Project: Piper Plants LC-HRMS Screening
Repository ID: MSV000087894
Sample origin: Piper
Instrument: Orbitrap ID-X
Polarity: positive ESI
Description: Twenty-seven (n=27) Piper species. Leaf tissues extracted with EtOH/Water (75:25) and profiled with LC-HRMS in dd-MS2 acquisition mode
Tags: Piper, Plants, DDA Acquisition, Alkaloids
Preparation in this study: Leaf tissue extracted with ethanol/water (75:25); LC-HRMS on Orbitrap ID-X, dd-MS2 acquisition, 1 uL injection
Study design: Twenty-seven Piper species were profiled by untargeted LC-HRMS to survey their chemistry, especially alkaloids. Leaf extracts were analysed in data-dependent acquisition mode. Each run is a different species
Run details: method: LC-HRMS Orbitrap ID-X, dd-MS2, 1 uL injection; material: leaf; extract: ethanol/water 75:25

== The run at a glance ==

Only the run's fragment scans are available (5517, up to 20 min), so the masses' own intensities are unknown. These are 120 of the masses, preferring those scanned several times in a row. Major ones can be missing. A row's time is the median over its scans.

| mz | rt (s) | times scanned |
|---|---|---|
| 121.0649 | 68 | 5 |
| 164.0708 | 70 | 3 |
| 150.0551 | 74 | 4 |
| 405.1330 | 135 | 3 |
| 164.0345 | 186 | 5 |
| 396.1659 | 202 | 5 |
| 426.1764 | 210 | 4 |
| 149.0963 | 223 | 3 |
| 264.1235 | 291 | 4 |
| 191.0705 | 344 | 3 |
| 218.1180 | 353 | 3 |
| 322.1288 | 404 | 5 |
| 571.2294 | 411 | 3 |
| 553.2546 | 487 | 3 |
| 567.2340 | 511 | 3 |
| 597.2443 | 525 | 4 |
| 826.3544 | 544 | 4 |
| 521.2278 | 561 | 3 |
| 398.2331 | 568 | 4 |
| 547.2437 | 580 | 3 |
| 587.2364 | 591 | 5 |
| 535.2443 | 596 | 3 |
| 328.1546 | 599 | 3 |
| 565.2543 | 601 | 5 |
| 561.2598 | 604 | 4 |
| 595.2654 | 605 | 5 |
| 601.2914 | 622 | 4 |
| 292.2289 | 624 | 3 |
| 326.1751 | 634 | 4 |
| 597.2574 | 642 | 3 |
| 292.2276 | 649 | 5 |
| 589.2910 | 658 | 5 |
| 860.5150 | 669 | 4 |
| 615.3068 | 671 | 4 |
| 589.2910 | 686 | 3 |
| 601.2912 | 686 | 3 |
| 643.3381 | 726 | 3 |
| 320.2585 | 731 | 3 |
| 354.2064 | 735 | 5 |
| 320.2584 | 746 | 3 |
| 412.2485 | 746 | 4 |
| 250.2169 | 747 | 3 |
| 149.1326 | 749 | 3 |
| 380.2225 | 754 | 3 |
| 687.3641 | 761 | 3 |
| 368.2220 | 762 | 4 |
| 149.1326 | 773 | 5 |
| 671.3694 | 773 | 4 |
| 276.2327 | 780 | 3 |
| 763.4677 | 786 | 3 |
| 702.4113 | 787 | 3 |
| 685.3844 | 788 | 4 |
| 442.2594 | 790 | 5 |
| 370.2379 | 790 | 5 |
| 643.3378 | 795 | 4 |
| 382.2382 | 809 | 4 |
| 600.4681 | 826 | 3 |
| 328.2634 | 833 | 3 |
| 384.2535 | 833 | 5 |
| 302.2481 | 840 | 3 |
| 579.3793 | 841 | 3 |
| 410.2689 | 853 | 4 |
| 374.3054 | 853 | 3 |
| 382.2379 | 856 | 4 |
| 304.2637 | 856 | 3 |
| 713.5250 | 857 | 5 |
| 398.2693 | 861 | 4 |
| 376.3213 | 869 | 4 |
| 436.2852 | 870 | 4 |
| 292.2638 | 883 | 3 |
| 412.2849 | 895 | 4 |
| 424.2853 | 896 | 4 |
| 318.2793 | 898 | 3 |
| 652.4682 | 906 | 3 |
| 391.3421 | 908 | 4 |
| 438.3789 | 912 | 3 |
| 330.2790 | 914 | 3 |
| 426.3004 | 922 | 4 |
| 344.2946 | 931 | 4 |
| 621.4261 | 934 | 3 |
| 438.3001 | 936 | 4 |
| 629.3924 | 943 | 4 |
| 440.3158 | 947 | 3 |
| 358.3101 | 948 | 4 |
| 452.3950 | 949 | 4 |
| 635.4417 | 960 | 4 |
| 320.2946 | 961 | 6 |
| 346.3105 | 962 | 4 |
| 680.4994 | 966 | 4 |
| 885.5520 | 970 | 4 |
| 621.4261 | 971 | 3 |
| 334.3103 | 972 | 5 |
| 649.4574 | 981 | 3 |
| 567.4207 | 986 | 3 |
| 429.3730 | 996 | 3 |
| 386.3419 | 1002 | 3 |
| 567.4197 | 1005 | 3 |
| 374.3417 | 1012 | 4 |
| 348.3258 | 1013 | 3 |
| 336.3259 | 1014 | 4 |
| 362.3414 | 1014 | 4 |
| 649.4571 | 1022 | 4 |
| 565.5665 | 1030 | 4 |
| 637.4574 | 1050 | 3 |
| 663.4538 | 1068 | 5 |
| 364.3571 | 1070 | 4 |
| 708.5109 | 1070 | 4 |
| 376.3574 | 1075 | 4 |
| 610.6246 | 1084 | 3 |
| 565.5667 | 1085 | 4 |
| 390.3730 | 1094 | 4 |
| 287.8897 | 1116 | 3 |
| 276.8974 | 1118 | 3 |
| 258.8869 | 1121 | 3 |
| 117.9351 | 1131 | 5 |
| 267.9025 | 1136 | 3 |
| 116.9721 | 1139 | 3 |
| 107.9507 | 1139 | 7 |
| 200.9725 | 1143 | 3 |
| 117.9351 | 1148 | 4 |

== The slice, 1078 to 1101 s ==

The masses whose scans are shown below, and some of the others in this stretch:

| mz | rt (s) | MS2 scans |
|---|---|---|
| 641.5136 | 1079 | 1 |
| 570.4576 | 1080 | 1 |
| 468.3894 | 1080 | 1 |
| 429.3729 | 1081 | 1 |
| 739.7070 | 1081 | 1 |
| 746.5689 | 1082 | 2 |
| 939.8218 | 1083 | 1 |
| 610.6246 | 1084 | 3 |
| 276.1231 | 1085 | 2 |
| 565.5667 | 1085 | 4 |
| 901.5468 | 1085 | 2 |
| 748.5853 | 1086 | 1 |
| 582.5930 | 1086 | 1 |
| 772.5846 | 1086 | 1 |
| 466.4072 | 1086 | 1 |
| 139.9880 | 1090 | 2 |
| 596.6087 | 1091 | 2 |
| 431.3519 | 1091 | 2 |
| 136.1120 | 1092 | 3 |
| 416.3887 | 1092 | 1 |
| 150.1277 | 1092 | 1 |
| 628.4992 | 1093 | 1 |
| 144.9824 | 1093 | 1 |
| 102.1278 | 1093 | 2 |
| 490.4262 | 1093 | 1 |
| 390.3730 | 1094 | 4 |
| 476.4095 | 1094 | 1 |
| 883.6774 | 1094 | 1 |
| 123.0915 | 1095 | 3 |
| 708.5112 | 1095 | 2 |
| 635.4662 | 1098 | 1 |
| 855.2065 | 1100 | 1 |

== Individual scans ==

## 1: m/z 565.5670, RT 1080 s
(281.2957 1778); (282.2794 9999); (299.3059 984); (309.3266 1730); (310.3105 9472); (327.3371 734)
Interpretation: Likely N-[2-(hexadecanoylamino)ethyl]octadecanamide, CCCCCCCCCCCCCCCCCC(=O)NCCNC(=O)CCCCCCCCCCCCCCC or a close isomer (C36H72N2O2, [M+H]+). Likely class: Fatty Acyls.
Peaks:
  m/z 281.2957 C18H37N2+
  m/z 282.2794 C18H36NO+
  m/z 299.3059 C18H39N2O+
  m/z 309.3266 C20H41N2+
  m/z 310.3105 C20H40NO+
  m/z 327.3371 C20H43N2O+

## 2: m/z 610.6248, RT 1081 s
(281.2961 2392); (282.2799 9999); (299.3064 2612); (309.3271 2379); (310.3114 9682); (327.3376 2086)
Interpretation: Best ion formula, uncertain: C38H80N3O2+. This ion alone may not settle the call.
Peaks:
  m/z 281.2961 C18H37N2+
  m/z 282.2799 C18H36NO+
  m/z 299.3064 C18H39N2O+
  m/z 309.3271 C20H41N2+
  m/z 310.3114 C20H40NO+
  m/z 327.3376 C20H43N2O+

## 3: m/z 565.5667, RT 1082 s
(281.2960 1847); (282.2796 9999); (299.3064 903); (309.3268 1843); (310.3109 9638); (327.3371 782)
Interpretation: Likely N-[2-(hexadecanoylamino)ethyl]octadecanamide, CCCCCCCCCCCCCCCCCC(=O)NCCNC(=O)CCCCCCCCCCCCCCC or a close isomer (C36H72N2O2, [M+H]+).
Peaks:
  m/z 281.2960 C18H37N2+
  m/z 282.2796 C18H36NO+
  m/z 299.3064 C18H39N2O+
  m/z 309.3268 C20H41N2+
  m/z 310.3109 C20H40NO+
  m/z 327.3371 C20H43N2O+

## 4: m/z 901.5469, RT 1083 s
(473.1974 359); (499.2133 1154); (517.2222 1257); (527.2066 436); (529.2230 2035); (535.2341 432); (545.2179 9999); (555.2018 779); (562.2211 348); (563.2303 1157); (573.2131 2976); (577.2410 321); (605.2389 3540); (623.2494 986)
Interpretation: Likely formula C55H72N4O7 ([M+H]+, ion C55H73N4O7+). Likely class: Tetrapyrroles and derivatives.
Peaks:
  m/z 499.2133 C32H27N4O2+
  m/z 535.2341 C32H31N4O4+
  m/z 545.2179 C33H29N4O4+
  m/z 573.2131 C34H29N4O5+
  m/z 605.2389 C35H33N4O6+
  m/z 623.2494 C35H35N4O7+

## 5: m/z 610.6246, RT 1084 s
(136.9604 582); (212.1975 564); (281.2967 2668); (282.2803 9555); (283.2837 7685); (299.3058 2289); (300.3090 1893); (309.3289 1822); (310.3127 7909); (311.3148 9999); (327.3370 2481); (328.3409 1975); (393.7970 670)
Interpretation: Best ion formula, uncertain: C38H80N3O2+. This ion alone may not settle the call.

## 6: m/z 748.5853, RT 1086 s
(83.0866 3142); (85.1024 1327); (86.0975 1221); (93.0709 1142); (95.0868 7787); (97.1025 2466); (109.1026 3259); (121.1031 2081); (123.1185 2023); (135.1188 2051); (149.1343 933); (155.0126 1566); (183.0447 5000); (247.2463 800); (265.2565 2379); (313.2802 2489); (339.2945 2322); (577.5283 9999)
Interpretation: Ion formula C41H83NO8P+; adduct and structure open.

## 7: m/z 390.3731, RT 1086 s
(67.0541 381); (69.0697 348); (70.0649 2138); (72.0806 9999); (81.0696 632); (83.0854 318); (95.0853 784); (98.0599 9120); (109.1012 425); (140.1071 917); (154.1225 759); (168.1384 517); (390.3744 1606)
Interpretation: Tentatively the lipid FA 22:2 amide of pyrrolidine (C26H47NO, [M+H]+).
Peaks:
  m/z 70.0649 C4H8N+
  m/z 72.0806 C4H10N+
  m/z 81.0696 C6H9+
  m/z 95.0853 C7H11+
  m/z 98.0599 C5H8NO+
  m/z 109.1012 C8H13+
  m/z 140.1071 C8H14NO+
  m/z 154.1225 C9H16NO+
  m/z 168.1384 C10H18NO+
  m/z 390.3744 C26H48NO+ precursor

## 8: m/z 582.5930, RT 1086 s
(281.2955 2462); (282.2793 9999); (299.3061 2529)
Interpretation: Elutes with scan 1, and together they fit one molecule, C36H72N2O2, as [M+H]+ there and [M+NH4]+ here. The ion is then C36H76N3O2+.
Peaks:
  m/z 281.2955 C18H37N2+
  m/z 282.2793 C18H36NO+
  m/z 299.3061 C18H39N2O+
Ranked candidates for C36H72N2O2 [M+NH4]+:
  N-[2-(hexadecanoylamino)ethyl]octadecanamide, CCCCCCCCCCCCCCCCCC(=O)NCCNC(=O)CCCCCCCCCCCCCCC (43%)
  something else (57%)

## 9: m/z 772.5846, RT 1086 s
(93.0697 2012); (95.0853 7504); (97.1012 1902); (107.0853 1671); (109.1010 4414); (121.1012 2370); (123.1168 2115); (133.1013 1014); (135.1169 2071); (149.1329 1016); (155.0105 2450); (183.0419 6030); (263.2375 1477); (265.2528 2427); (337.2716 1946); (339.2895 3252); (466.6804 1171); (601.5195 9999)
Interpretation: Likely formula C43H79O8P ([M+NH4]+, ion C43H83NO8P+). Likely class: Glycerophospholipids.
Peaks:
  m/z 93.0697 C7H9+
  m/z 95.0853 C7H11+
  m/z 97.1012 C7H13+
  m/z 107.0853 C8H11+
  m/z 109.1010 C8H13+
  m/z 121.1012 C9H13+
  m/z 123.1168 C9H15+
  m/z 133.1013 C10H13+
  m/z 135.1169 C10H15+
  m/z 149.1329 C11H17+
  m/z 155.0105 C3H8O5P+
  m/z 183.0419 C5H12O5P+
  m/z 263.2375 C18H31O+
  m/z 265.2528 C18H33O+
  m/z 339.2895 C21H39O3+
  m/z 601.5195 C39H69O4+

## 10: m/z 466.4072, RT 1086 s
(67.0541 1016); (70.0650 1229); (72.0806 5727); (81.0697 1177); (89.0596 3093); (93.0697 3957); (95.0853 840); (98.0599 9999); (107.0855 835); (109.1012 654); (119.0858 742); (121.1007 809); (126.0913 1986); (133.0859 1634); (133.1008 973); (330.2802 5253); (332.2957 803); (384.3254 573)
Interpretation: Fragments with one fitting formula: 133.1008 C10H13+, 133.0859 C6H13O3+, 126.0913 C7H12NO+, 121.1007 C9H13+, 119.0858 C9H11+, 109.1012 C8H13+, 107.0855 C8H11+, 98.0599 C5H8NO+, 95.0853 C7H11+, 93.0697 C7H9+, 89.0596 C4H9O2+, 81.0697 C6H9+, 72.0806 C4H10N+, 70.0650 C4H8N+, 67.0541 C5H7+. Possible markers: 133.0859 (polyethylene glycol unit), 89.0596 (polyethylene glycol unit). No confident formula. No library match.

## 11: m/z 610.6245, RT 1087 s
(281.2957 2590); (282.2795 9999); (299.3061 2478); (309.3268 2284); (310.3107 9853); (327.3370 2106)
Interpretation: Best ion formula, uncertain: C38H80N3O2+. This ion alone may not settle the call.
Peaks:
  m/z 281.2957 C18H37N2+
  m/z 282.2795 C18H36NO+
  m/z 299.3061 C18H39N2O+
  m/z 309.3268 C20H41N2+
  m/z 310.3107 C20H40NO+
  m/z 327.3370 C20H43N2O+

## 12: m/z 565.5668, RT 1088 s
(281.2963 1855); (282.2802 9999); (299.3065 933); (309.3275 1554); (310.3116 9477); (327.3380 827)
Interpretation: Ion formula C36H73N2O2+; adduct and structure open.

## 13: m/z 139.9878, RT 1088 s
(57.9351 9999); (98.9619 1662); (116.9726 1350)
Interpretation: Reads as inorganic or metal-containing ion.

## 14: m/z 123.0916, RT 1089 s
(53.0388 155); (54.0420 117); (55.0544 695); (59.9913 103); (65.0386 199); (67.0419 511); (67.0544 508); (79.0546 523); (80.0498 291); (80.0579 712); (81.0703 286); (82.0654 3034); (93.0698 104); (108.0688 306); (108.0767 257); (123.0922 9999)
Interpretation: Candidate ion formulas, none certain: C7H11N2+ 0.82. The first would be C7H10N2 as [M+H]+. Under C7H11N2+: peaks explained: 82.0654 C5H8N+, 81.0703 C6H9+, 80.0498 C5H6N+, 79.0546 C6H7+, 67.0544 C5H7+, 65.0386 C5H5+, 55.0544 C4H7+, 53.0388 C4H5+. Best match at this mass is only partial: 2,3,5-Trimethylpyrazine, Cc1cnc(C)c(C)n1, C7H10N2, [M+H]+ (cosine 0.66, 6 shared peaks).

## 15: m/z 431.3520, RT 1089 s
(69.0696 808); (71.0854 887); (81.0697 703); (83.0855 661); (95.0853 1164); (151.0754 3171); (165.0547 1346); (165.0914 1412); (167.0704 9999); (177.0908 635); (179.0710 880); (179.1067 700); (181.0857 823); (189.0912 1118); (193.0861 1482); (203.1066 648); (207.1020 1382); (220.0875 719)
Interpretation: Ion formula C28H47O3+; adduct and structure open.
Peaks:
  m/z 69.0696 C5H9+
  m/z 71.0854 C5H11+
  m/z 81.0697 C6H9+
  m/z 83.0855 C6H11+
  m/z 95.0853 C7H11+
  m/z 151.0754 C9H11O2+
  m/z 165.0547 C9H9O3+
  m/z 165.0914 C10H13O2+
  m/z 167.0704 C9H11O3+
  m/z 177.0908 C11H13O2+
  m/z 179.0710 C10H11O3+
  m/z 179.1067 C11H15O2+
  m/z 181.0857 C10H13O3+
  m/z 189.0912 C12H13O2+
  m/z 193.0861 C11H13O3+
  m/z 203.1066 C13H15O2+
  m/z 207.1020 C12H15O3+

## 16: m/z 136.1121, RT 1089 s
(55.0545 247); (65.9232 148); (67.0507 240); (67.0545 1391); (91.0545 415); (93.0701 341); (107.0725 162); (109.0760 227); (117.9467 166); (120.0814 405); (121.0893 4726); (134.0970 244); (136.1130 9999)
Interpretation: Ion formula C9H14N+; adduct and structure open.
Peaks:
  m/z 55.0545 C4H7+ loss of C5H7N
  m/z 67.0545 C5H7+ loss of C4H7N
  m/z 91.0545 C7H7+ loss of C2H7N
  m/z 93.0701 C7H9+ loss of C2H5N
  m/z 120.0814 C8H10N+ loss of CH4
  m/z 121.0893 C8H11N+•
  m/z 136.1130 C9H14N+ precursor

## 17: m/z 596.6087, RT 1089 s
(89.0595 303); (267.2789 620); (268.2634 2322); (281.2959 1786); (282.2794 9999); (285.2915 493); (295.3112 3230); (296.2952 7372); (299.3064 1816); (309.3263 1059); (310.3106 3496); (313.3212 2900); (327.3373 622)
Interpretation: Candidate ion formulas, none certain: C37H78N3O2+ 0.17. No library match.

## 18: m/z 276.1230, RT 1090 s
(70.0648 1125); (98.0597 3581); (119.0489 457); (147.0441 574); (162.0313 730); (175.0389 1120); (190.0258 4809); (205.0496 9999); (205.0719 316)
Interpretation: Likely formula C15H17NO4 ([M+H]+, ion C15H18NO4+).
Peaks:
  m/z 70.0648 C4H8N+
  m/z 98.0597 C5H8NO+ loss of C10H10O3
  m/z 119.0489 C8H7O+ loss of C7H11NO3
  m/z 147.0441 C9H7O2+ loss of C6H11NO2
  m/z 175.0389 C10H7O3+ loss of C5H11NO
  m/z 190.0258 C10H6O4+•
  m/z 205.0496 C11H9O4+ loss of C4H9N
Ranked candidates for C15H17NO4 [M+H]+:
  COc1cc2c(cc1C=CC(=O)N1CCCC1)OCO2 (49%)
  COc1cc(C=CC(=O)N2CCCC2)cc2c1OCO2 (5%)
  something else (46%)

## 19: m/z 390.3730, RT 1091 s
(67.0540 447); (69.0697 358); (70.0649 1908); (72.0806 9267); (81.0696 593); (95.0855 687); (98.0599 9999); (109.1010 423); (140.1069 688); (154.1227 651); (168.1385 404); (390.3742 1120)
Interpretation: Tentatively the lipid FA 22:2 amide of pyrrolidine (C26H47NO, [M+H]+).
Peaks:
  m/z 67.0540 C5H7+
  m/z 70.0649 C4H8N+
  m/z 72.0806 C4H10N+
  m/z 81.0696 C6H9+
  m/z 95.0855 C7H11+
  m/z 98.0599 C5H8NO+
  m/z 109.1010 C8H13+
  m/z 140.1069 C8H14NO+
  m/z 154.1227 C9H16NO+
  m/z 168.1385 C10H18NO+
  m/z 390.3742 C26H48NO+ precursor

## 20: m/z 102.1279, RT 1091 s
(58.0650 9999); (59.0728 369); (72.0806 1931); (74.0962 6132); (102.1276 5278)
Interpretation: [M+H]+ of C6H15N, probably Triethylamine, CCN(CC)CC. Likely class: Organonitrogen compounds.
Peaks:
  m/z 58.0650 C3H8N+ loss of C3H8
  m/z 72.0806 C4H10N+ loss of C2H6
  m/z 74.0962 C4H12N+ loss of C2H4
  m/z 102.1276 C6H16N+ precursor
Ranked candidates for C6H15N [M+H]+:
  Triethylamine, CCN(CC)CC (76%)
  something else (24%)

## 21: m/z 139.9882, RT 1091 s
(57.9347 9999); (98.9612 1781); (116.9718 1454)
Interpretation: Reads as inorganic or metal-containing ion.

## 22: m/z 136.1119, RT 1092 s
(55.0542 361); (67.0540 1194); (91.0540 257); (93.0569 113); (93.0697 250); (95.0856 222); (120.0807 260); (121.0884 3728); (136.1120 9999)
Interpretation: Ion formula C9H14N+; adduct and structure open.
Peaks:
  m/z 55.0542 C4H7+ loss of C5H7N
  m/z 67.0540 C5H7+ loss of C4H7N
  m/z 91.0540 C7H7+ loss of C2H7N
  m/z 93.0697 C7H9+ loss of C2H5N
  m/z 95.0856 C7H11+ loss of C2H3N
  m/z 120.0807 C8H10N+ loss of CH4
  m/z 121.0884 C8H11N+•
  m/z 136.1120 C9H14N+ precursor

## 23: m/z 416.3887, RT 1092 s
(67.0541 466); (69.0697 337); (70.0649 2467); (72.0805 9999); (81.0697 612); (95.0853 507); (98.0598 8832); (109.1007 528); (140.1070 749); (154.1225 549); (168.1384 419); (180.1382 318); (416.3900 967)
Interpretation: Likely formula C28H49NO ([M+H]+, ion C28H50NO+). Likely class: Pyrrolidines.
Peaks:
  m/z 67.0541 C5H7+
  m/z 70.0649 C4H8N+
  m/z 72.0805 C4H10N+
  m/z 81.0697 C6H9+
  m/z 95.0853 C7H11+
  m/z 98.0598 C5H8NO+
  m/z 109.1007 C8H13+
  m/z 140.1070 C8H14NO+
  m/z 154.1225 C9H16NO+
  m/z 168.1384 C10H18NO+
  m/z 416.3900 C28H50NO+ precursor

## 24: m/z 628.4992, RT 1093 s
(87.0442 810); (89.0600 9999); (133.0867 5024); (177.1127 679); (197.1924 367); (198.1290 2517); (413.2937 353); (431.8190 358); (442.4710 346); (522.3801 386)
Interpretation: Fragments with one fitting formula: 89.0600 C4H9O2+, 87.0442 C4H7O2+. Possible markers: 89.0600 (polyethylene glycol unit). No confident formula. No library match.

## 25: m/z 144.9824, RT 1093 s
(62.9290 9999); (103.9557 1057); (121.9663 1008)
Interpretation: Reads as inorganic or metal-containing ion.

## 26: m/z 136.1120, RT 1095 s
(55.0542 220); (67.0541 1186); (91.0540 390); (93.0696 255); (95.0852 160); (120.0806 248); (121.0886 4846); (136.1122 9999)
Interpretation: Ion formula C9H14N+; adduct and structure open.
Peaks:
  m/z 55.0542 C4H7+ loss of C5H7N
  m/z 67.0541 C5H7+ loss of C4H7N
  m/z 91.0540 C7H7+ loss of C2H7N
  m/z 93.0696 C7H9+ loss of C2H5N
  m/z 120.0806 C8H10N+ loss of CH4
  m/z 121.0886 C8H11N+•
  m/z 136.1122 C9H14N+ precursor

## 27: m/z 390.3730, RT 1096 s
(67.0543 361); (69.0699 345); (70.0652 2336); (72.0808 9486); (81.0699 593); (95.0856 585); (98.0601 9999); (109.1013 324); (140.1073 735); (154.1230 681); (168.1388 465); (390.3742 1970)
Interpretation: Likely formula C26H47NO ([M+H]+, ion C26H48NO+).
Peaks:
  m/z 70.0652 C4H8N+
  m/z 72.0808 C4H10N+
  m/z 81.0699 C6H9+
  m/z 95.0856 C7H11+
  m/z 98.0601 C5H8NO+
  m/z 140.1073 C8H14NO+
  m/z 154.1230 C9H16NO+
  m/z 168.1388 C10H18NO+
  m/z 390.3742 C26H48NO+ precursor

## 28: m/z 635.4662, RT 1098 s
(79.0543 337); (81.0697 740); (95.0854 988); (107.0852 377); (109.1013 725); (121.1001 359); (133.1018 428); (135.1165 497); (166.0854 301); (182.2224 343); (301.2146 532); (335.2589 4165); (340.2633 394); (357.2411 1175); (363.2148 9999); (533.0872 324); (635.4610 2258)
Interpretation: Best ion formula, uncertain: C39H64NaO5+.
Peaks:
  m/z 81.0697 C6H9+
  m/z 95.0854 C7H11+
  m/z 109.1013 C8H13+
  m/z 133.1018 C10H13+
  m/z 135.1165 C10H15+
  m/z 301.2146 C18H30NaO2+
  m/z 335.2589 C21H35O3+
  m/z 363.2148 C19H32NaO5+
  m/z 635.4610 C39H64NaO5+ precursor

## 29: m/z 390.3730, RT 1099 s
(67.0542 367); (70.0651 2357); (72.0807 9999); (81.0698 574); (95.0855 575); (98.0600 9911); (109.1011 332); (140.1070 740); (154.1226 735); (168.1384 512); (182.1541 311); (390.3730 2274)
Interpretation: Tentatively the lipid FA 22:2 amide of pyrrolidine (C26H47NO, [M+H]+).
Peaks:
  m/z 70.0651 C4H8N+
  m/z 72.0807 C4H10N+
  m/z 81.0698 C6H9+
  m/z 95.0855 C7H11+
  m/z 98.0600 C5H8NO+
  m/z 140.1070 C8H14NO+
  m/z 154.1226 C9H16NO+
  m/z 168.1384 C10H18NO+
  m/z 390.3730 C26H48NO+ precursor

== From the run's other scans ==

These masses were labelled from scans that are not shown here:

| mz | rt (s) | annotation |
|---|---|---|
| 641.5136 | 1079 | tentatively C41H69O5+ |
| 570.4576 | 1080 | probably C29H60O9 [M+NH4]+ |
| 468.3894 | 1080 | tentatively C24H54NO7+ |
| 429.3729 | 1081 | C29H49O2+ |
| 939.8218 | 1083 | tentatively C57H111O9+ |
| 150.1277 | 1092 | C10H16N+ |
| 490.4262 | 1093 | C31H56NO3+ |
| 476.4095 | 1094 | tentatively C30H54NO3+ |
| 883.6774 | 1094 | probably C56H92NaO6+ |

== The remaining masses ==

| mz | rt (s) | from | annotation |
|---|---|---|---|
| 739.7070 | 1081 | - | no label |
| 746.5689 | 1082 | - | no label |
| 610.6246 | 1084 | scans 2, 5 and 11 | tentatively C38H80N3O2+ |
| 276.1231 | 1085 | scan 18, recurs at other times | probably C15H17NO4 [M+H]+ (perhaps background, or a peak's tail) |
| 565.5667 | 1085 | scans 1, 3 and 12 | likely N-[2-(hexadecanoylamino)ethyl]octadecanamide or an isomer, C36H72N2O2 [M+H]+, usually a lab contaminant |
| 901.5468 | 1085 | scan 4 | probably C55H72N4O7 [M+H]+ |
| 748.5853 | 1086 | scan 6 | probably C41H83NO8P+ |
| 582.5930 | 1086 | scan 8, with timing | probably [M+NH4]+ of the molecule that gives 565.5667 (likely N-[2-(hexadecanoylamino)ethyl]octadecanamide or an isomer), usually a lab contaminant |
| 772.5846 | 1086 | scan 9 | probably C43H79O8P [M+NH4]+ |
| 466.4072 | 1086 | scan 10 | no label |
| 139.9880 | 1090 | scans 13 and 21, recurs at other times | probably an inorganic or metal-containing ion (perhaps background, or a peak's tail) |
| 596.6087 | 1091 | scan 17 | no label |
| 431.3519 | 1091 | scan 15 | C28H47O3+ |
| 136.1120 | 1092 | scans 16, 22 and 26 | C9H14N+ |
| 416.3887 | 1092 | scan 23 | probably C28H49NO [M+H]+ |
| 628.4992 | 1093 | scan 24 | no label |
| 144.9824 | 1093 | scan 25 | probably an inorganic or metal-containing ion |
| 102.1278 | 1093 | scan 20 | likely Triethylamine, C6H15N [M+H]+, usually a lab contaminant |
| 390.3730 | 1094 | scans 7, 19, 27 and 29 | tentatively FA 22:2 amide of pyrrolidine, C26H47NO [M+H]+ |
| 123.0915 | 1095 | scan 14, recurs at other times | no label (perhaps background, or a peak's tail) |
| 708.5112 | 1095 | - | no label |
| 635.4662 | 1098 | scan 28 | tentatively C39H64NaO5+ |
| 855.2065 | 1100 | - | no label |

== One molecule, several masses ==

- At 1085 s, 2 masses probably come from one molecule, likely N-[2-(hexadecanoylamino)ethyl]octadecanamide or an isomer (C36H72N2O2), usually a lab contaminant: 565.5667 [M+H]+ and 582.5930 [M+NH4]+.